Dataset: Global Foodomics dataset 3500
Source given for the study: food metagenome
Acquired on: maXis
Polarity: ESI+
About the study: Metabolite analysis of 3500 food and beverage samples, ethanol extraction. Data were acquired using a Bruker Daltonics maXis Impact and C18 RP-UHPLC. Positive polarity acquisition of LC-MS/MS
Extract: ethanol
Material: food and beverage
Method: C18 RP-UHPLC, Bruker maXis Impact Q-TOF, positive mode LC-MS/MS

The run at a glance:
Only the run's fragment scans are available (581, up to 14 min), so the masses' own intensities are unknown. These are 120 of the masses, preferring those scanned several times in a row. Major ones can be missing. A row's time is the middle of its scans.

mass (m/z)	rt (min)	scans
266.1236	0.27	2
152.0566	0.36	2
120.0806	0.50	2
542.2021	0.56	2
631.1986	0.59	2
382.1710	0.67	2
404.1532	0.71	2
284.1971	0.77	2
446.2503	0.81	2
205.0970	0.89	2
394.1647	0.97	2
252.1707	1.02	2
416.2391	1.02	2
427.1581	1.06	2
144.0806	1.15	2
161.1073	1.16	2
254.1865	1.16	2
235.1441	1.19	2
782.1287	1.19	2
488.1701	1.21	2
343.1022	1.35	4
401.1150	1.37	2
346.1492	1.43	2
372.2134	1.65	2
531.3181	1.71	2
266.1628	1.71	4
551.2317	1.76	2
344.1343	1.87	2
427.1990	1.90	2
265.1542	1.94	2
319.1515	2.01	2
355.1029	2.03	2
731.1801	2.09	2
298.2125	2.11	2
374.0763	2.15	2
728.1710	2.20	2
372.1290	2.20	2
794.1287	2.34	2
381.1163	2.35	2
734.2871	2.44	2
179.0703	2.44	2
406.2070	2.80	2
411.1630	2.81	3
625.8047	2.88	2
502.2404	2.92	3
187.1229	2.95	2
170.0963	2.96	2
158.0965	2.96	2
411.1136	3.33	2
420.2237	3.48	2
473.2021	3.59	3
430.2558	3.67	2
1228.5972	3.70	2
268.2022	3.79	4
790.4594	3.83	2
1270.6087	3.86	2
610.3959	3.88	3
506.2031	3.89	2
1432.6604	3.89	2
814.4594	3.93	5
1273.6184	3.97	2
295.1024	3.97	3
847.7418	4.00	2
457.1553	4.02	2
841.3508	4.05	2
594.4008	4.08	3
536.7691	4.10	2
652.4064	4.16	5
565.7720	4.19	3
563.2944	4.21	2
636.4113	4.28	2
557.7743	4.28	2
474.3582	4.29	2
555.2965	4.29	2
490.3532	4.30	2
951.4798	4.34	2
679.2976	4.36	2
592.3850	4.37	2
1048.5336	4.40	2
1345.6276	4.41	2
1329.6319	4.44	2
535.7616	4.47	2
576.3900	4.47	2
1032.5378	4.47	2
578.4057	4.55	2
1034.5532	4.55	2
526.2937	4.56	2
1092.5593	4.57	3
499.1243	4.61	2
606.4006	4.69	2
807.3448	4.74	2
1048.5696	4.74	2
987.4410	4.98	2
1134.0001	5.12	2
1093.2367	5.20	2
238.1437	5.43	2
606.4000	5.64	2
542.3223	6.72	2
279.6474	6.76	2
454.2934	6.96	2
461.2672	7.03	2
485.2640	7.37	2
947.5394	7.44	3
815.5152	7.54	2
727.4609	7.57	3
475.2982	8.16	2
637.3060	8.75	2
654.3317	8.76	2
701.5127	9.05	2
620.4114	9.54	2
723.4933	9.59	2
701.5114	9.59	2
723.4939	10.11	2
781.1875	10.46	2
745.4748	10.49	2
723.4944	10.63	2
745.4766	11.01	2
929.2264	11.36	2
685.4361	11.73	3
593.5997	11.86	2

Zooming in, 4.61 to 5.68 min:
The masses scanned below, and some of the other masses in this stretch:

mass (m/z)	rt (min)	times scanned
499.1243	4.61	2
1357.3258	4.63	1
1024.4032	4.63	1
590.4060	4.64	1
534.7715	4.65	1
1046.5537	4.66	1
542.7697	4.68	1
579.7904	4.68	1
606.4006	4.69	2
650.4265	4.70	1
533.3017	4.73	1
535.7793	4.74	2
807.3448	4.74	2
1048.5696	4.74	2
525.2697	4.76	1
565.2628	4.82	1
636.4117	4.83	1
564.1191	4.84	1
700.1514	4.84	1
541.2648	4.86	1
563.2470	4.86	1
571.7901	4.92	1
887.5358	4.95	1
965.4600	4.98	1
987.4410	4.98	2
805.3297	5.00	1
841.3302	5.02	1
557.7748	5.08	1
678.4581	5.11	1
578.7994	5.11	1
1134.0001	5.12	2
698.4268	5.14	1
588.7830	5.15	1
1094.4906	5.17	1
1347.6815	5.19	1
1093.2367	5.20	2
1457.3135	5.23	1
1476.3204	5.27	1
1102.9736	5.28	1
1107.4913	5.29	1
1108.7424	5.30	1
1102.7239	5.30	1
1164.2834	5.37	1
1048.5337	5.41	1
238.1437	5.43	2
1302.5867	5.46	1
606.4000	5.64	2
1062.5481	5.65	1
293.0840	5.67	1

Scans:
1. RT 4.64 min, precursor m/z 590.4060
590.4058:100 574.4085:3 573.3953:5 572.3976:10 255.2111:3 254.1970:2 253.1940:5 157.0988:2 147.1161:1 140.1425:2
Ion C34H56NO7+, likely [M+H]+ of C34H55NO7; structure open.

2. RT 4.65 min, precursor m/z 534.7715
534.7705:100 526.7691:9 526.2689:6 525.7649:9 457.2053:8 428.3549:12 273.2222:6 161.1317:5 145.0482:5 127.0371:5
By mass alone: 161.1317 C12H17+. No confident formula. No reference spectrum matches.

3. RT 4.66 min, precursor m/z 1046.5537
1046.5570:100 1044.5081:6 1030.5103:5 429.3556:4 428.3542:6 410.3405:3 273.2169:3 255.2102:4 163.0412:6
Tentative composition C51H84NO21+.

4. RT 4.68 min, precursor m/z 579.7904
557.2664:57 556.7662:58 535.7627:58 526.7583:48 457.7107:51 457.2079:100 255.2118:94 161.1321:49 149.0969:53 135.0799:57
By mass alone: 161.1321 C12H17+. No confident formula. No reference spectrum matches.

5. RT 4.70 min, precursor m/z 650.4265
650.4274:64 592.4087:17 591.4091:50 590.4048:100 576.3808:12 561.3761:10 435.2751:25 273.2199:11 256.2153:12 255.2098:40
Tentative composition C36H60NO9+. Confidence 0.59.
Peaks:
  650.4274 precursor
  590.4048 C34H56NO7+ (loss of C2H4O2)
  561.3761 C33H53O7+ (loss of C3H7NO2)
  435.2751 C25H39O6+
  273.2199 C19H29O+
  255.2098 C19H27+

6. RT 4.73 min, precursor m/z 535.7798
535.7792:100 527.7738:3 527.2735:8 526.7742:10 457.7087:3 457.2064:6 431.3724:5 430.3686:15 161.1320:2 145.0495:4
By mass alone: 161.1320 C12H17+, 145.0495 C6H9O4+. No confident formula. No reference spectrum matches.

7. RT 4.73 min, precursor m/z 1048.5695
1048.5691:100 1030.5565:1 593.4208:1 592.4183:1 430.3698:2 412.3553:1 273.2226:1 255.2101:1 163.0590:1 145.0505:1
Ion C51H86NO21+, likely [M+H]+ of C51H85NO21; structure open. Confidence 0.78. Likely class: Steroids and steroid derivatives.
Ranked candidates for C51H85NO21 [M+H]+:
  CC1CCC2(OC3CC4C5CCC6CC(OC7OC(CO)C(OC8OC(CO)C(O)C(OC9OCC(O)C(O)C9O)C8OC8OC(CO)C(O)C(O)C8O)C(O)C7O)CCC6(C)C5CCC4(C)C3C2C)N(C)C1 (in silico) 0.13
  something else 0.87
Peaks:
  1048.5691 precursor
  1030.5565 C51H84NO20+ (loss of H2O)
  593.4208 C38H57O5+
  592.4183 C34H58NO7+
  412.3553 C28H46NO+
  255.2101 C19H27+
  163.0590 C6H11O5+

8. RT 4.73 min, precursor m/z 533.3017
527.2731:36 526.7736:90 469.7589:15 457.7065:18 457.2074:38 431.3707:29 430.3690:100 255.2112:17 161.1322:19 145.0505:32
By mass alone: 161.1322 C12H17+. No confident formula. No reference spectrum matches.

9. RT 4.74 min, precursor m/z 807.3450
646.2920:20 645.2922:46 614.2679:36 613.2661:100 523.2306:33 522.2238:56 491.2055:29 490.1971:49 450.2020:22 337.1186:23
Tentatively C=CC1=C(C)C(Cc2[nH]c(C3c4[nH]c(Cc5[nH]c(C=O)c(C)c5CCOC5OC(CO)C(O)C(O)C5O)c(C)c4C(=O)C3C(=O)OC)c(CCC(=O)O)c2C)NC1=O or a related isomer (C41H50N4O13, [M+H]+). Confidence 0.50. Likely class: Tetrapyrroles and derivatives.
Peaks:
  646.2920 C39H40N3O6+
  645.2922 C35H41N4O8+
  522.2238 C28H32N3O7+
  490.1971 C27H28N3O6+
  450.2020 C25H28N3O5+

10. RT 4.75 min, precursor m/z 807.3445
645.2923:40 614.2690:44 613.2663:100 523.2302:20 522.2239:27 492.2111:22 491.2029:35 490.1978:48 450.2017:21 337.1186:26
Tentatively C=CC1=C(C)C(Cc2[nH]c(C3c4[nH]c(Cc5[nH]c(C=O)c(C)c5CCOC5OC(CO)C(O)C(O)C5O)c(C)c4C(=O)C3C(=O)OC)c(CCC(=O)O)c2C)NC1=O or a related isomer (C41H50N4O13, [M+H]+). Confidence 0.50. Likely class: Tetrapyrroles and derivatives.
Peaks:
  645.2923 C35H41N4O8+
  522.2239 C28H32N3O7+
  492.2111 C27H30N3O6+
  491.2029 C24H31N2O9+
  490.1978 C27H28N3O6+
  450.2017 C25H28N3O5+

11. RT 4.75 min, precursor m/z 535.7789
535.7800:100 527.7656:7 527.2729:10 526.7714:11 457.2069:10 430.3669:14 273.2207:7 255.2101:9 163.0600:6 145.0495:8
By mass alone: 145.0495 C6H9O4+. No confident formula. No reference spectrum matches.

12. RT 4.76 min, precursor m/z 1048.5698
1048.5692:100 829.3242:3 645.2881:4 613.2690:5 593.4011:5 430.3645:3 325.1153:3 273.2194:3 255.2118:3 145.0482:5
Tentative composition C51H86NO21+.

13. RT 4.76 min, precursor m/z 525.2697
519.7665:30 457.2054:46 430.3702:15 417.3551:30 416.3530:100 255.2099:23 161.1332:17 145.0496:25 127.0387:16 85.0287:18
Tentative composition C27H41O10+. Another ion of the same compound would help confirm this.

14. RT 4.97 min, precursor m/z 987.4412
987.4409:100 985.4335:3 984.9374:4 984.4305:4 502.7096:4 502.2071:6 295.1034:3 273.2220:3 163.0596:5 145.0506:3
Ion formula C45H72NaO22+; adduct and structure open. Another ion of the same compound would help confirm this.

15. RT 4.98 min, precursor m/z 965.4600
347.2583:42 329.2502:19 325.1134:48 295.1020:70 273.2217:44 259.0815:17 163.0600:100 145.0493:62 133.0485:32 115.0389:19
Ion C45H73O22+, likely [M+H]+ of C45H72O22; structure open. Confidence 0.88.
Peaks:
  347.2583 C22H35O3+
  325.1134 C12H21O10+
  295.1020 C11H19O9+
  273.2217 C19H29O+
  259.0815 C11H15O7+
  163.0600 C6H11O5+
  145.0493 C6H9O4+
  133.0485 C5H9O4+
  115.0389 C5H7O3+

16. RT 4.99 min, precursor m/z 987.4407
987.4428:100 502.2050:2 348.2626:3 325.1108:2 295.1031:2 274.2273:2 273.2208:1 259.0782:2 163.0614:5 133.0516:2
Comes out with scan 15, and the two masses fit one molecule, C45H72O22, as [M+H]+ there and [M+Na]+ here. That would make the ion C45H72NaO22+.
Peaks:
  987.4428 precursor
  502.2050 C23H34O12+•
  325.1108 C10H22NaO10+
  295.1031 C11H19O9+
  273.2208 C19H29O+
  259.0782 C9H16NaO7+

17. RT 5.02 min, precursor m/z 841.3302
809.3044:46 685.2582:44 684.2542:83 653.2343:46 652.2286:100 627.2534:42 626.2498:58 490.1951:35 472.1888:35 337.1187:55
Tentative composition C44H49N4O13+. Confidence 0.50.
Peaks:
  809.3044 C43H45N4O12+ (loss of CH4O)
  685.2582 C34H41N2O13+
  684.2542 C37H38N3O10+
  652.2286 C36H34N3O9+
  627.2534 C32H39N2O11+
  626.2498 C35H36N3O8+
  490.1951 C27H28N3O6+

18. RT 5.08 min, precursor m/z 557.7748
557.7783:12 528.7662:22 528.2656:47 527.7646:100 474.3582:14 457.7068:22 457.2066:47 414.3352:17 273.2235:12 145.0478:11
Precursor loses CH2O to 527.7646. No confident formula. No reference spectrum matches.

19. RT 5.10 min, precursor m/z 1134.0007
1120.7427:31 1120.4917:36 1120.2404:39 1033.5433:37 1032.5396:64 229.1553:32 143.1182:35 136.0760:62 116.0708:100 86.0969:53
By mass alone: 143.1182 C7H15N2O+, 136.0760 C8H10NO+, 116.0708 C5H10NO2+, 86.0969 C5H12N+. Possible markers: 136.0760 (tyrosine immonium), 86.0969 (leucine or isoleucine immonium). No confident formula. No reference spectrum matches.

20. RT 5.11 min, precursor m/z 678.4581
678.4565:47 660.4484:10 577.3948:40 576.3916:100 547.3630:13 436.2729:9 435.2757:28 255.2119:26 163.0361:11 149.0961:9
By mass alone: 149.0961 C10H13O+. No confident formula. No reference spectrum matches.

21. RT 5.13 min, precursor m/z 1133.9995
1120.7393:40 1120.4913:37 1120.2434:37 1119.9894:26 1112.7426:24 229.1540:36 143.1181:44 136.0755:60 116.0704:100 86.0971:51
By mass alone: 143.1181 C7H15N2O+, 136.0755 C8H10NO+, 116.0704 C5H10NO2+. Possible markers: 136.0755 (tyrosine immonium). No confident formula. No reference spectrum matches.

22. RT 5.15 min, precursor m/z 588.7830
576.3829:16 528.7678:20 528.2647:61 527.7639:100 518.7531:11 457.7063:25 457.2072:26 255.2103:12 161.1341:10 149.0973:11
No confident formula. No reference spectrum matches.

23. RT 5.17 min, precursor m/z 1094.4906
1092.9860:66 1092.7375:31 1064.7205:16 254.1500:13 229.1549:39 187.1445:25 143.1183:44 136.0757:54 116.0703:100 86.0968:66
By mass alone: 143.1183 C7H15N2O+, 136.0757 C8H10NO+, 116.0703 C5H10NO2+, 86.0968 C5H12N+. Possible markers: 136.0757 (tyrosine immonium), 86.0968 (leucine or isoleucine immonium). No confident formula. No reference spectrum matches.

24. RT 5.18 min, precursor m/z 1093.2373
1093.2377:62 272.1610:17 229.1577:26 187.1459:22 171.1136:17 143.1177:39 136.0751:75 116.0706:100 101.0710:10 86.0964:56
By mass alone: 143.1177 C7H15N2O+, 116.0706 C5H10NO2+, 101.0710 C4H9N2O+, 86.0964 C5H12N+. Possible markers: 86.0964 (leucine or isoleucine immonium). No confident formula. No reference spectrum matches.

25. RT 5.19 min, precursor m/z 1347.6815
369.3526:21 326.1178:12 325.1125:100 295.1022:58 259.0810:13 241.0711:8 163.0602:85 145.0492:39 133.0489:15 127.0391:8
By mass alone: 163.0602 C6H11O5+, 127.0391 C6H7O3+. Possible markers: 163.0602 (hexose oxonium). No confident formula. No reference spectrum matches.

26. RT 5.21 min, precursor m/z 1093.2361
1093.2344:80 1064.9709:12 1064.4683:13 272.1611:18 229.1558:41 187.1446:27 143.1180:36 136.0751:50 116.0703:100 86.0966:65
By mass alone: 143.1180 C7H15N2O+, 116.0703 C5H10NO2+, 86.0966 C5H12N+. Possible markers: 86.0966 (leucine or isoleucine immonium). No confident formula. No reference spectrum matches.

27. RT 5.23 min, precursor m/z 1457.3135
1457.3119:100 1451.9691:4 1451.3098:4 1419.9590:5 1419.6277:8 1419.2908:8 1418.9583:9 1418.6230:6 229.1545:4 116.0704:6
By mass alone: 116.0704 C5H10NO2+. No confident formula. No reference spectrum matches.

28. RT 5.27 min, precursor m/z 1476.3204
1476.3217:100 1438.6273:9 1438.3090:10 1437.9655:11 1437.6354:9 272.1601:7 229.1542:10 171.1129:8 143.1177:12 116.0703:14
By mass alone: 171.1129 C8H15N2O2+, 143.1177 C7H15N2O+, 116.0703 C5H10NO2+. No confident formula. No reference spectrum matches.

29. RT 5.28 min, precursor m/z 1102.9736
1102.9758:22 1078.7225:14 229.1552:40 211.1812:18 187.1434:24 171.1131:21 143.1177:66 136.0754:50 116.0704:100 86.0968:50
By mass alone: 171.1131 C8H15N2O2+, 143.1177 C7H15N2O+, 136.0754 C8H10NO+, 116.0704 C5H10NO2+, 86.0968 C5H12N+. Possible markers: 136.0754 (tyrosine immonium), 86.0968 (leucine or isoleucine immonium). No confident formula. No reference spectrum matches.

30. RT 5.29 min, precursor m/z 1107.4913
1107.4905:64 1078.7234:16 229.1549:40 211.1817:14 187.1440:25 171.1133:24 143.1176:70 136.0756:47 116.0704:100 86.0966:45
By mass alone: 143.1176 C7H15N2O+, 136.0756 C8H10NO+, 116.0704 C5H10NO2+, 86.0966 C5H12N+. Possible markers: 136.0756 (tyrosine immonium), 86.0966 (leucine or isoleucine immonium). No confident formula. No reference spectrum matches.

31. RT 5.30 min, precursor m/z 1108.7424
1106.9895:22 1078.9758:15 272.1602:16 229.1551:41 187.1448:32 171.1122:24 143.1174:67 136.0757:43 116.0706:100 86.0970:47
By mass alone: 136.0757 C8H10NO+, 116.0706 C5H10NO2+, 86.0970 C5H12N+. Possible markers: 136.0757 (tyrosine immonium), 86.0970 (leucine or isoleucine immonium). No confident formula. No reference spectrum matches.

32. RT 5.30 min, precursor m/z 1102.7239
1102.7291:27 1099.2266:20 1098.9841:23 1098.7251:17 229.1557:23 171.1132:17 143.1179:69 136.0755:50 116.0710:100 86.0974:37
By mass alone: 143.1179 C7H15N2O+, 136.0755 C8H10NO+, 116.0710 C5H10NO2+. Possible markers: 136.0755 (tyrosine immonium). No confident formula. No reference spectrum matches.

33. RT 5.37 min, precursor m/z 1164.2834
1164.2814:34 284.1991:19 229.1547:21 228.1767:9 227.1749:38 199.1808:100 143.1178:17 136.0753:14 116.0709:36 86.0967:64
By mass alone: 143.1178 C7H15N2O+, 136.0753 C8H10NO+, 116.0709 C5H10NO2+, 86.0967 C5H12N+. Possible markers: 86.0967 (leucine or isoleucine immonium). No confident formula. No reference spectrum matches.

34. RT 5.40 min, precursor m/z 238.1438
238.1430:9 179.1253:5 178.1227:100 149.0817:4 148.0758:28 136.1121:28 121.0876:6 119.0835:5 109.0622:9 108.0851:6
Ion C13H20NO3+, likely [M+H]+ of C13H19NO3; structure open. Confidence 0.89.
Peaks:
  238.1430 precursor
  178.1227 C11H16NO+ (loss of C2H4O2)
  148.0758 C9H10NO+ (loss of C4H10O2)
  136.1121 C9H14N+

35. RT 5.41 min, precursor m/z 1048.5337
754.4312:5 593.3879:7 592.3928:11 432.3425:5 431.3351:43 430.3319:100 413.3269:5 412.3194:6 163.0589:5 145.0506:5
Tentative composition C50H82NO22+. Confidence 0.77.
Peaks:
  593.3879 C30H57O11+
  430.3319 C27H44NO3+
  413.3269 C24H45O5+
  412.3194 C27H42NO2+

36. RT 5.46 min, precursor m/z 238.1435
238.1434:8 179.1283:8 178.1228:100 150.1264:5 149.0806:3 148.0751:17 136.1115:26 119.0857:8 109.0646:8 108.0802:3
Ion C13H20NO3+, likely [M+H]+ of C13H19NO3; structure open. Confidence 0.85.
Peaks:
  238.1434 precursor
  178.1228 C11H16NO+ (loss of C2H4O2)
  148.0751 C9H10NO+ (loss of C4H10O2)
  136.1115 C9H14N+
  119.0857 C9H11+
  109.0646 C7H9O+

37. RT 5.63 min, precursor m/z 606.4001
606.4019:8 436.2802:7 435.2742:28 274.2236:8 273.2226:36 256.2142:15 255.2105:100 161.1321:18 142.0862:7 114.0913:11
Tentative composition C34H56NO8+. Confidence 0.76. Likely class: Steroids and steroid derivatives.
Peaks:
  606.4019 precursor
  435.2742 C25H39O6+
  255.2105 C19H27+
  161.1321 C12H17+
  142.0862 C7H12NO2+
  114.0913 C6H12NO+

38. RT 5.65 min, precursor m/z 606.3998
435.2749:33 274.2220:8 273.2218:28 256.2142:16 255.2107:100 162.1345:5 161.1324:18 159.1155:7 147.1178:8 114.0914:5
Tentative composition C34H56NO8+. Confidence 0.76. Likely class: Steroids and steroid derivatives.
Peaks:
  435.2749 C25H39O6+
  273.2218 C19H29O+
  255.2107 C19H27+
  161.1324 C12H17+
  114.0914 C6H12NO+

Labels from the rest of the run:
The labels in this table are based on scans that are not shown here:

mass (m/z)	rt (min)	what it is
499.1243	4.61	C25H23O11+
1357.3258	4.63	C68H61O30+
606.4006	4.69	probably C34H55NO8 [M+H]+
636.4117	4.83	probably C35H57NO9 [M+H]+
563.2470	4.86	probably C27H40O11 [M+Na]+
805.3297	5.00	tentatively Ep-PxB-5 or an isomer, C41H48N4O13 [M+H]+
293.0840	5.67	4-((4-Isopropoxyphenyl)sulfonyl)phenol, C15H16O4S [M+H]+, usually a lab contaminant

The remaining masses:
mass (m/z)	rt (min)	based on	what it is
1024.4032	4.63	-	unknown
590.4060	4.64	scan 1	probably C34H55NO7 [M+H]+
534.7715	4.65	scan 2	unknown
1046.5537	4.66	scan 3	tentatively C51H84NO21+
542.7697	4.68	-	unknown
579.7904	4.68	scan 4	unknown
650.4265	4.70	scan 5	tentatively C36H60NO9+
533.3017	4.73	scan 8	unknown
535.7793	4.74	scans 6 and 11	unknown
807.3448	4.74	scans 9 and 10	tentatively C=CC1=C(C)C(Cc2[nH]c(C3c4[nH]c(Cc5[nH]c(C=O)c(C)c5CCOC5OC(CO)C(O)C(O)C5O)c(C)c4C(=O)C3C(=O)OC)c(CCC(=O)O)c2C)NC1=O or an isomer, C41H50N4O13 [M+H]+
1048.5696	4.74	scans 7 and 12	probably C51H85NO21 [M+H]+
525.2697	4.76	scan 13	tentatively C27H41O10+
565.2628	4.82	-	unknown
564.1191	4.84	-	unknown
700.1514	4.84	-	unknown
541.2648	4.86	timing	probably [M+H]+ of the molecule that gives 563.2470 (C27H40O11)
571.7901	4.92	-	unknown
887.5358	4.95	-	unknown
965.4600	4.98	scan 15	probably C45H72O22 [M+H]+
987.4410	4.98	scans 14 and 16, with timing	probably [M+Na]+ of the molecule that gives 965.4600 (C45H72O22)
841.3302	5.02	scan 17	tentatively C44H49N4O13+
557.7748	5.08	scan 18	unknown
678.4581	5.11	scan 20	unknown
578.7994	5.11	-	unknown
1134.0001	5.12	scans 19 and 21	unknown
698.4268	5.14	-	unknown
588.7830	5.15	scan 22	unknown
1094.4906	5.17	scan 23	unknown
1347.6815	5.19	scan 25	unknown
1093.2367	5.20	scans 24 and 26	unknown
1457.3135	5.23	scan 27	unknown
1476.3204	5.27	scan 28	unknown
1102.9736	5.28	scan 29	unknown
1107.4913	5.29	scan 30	unknown
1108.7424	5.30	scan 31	unknown
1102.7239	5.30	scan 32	unknown
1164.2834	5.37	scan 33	unknown
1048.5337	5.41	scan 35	tentatively C50H82NO22+
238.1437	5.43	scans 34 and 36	probably C13H19NO3 [M+H]+
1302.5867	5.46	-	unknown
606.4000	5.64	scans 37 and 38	tentatively C34H56NO8+
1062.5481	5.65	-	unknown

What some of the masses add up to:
- At 4.86 min, 2 masses probably come from one molecule, C27H40O11: 563.2470 [M+Na]+ and 541.2648 [M+H]+.
- At 4.98 min, 2 masses probably come from one molecule, C45H72O22: 965.4600 [M+H]+ and 987.4410 [M+Na]+.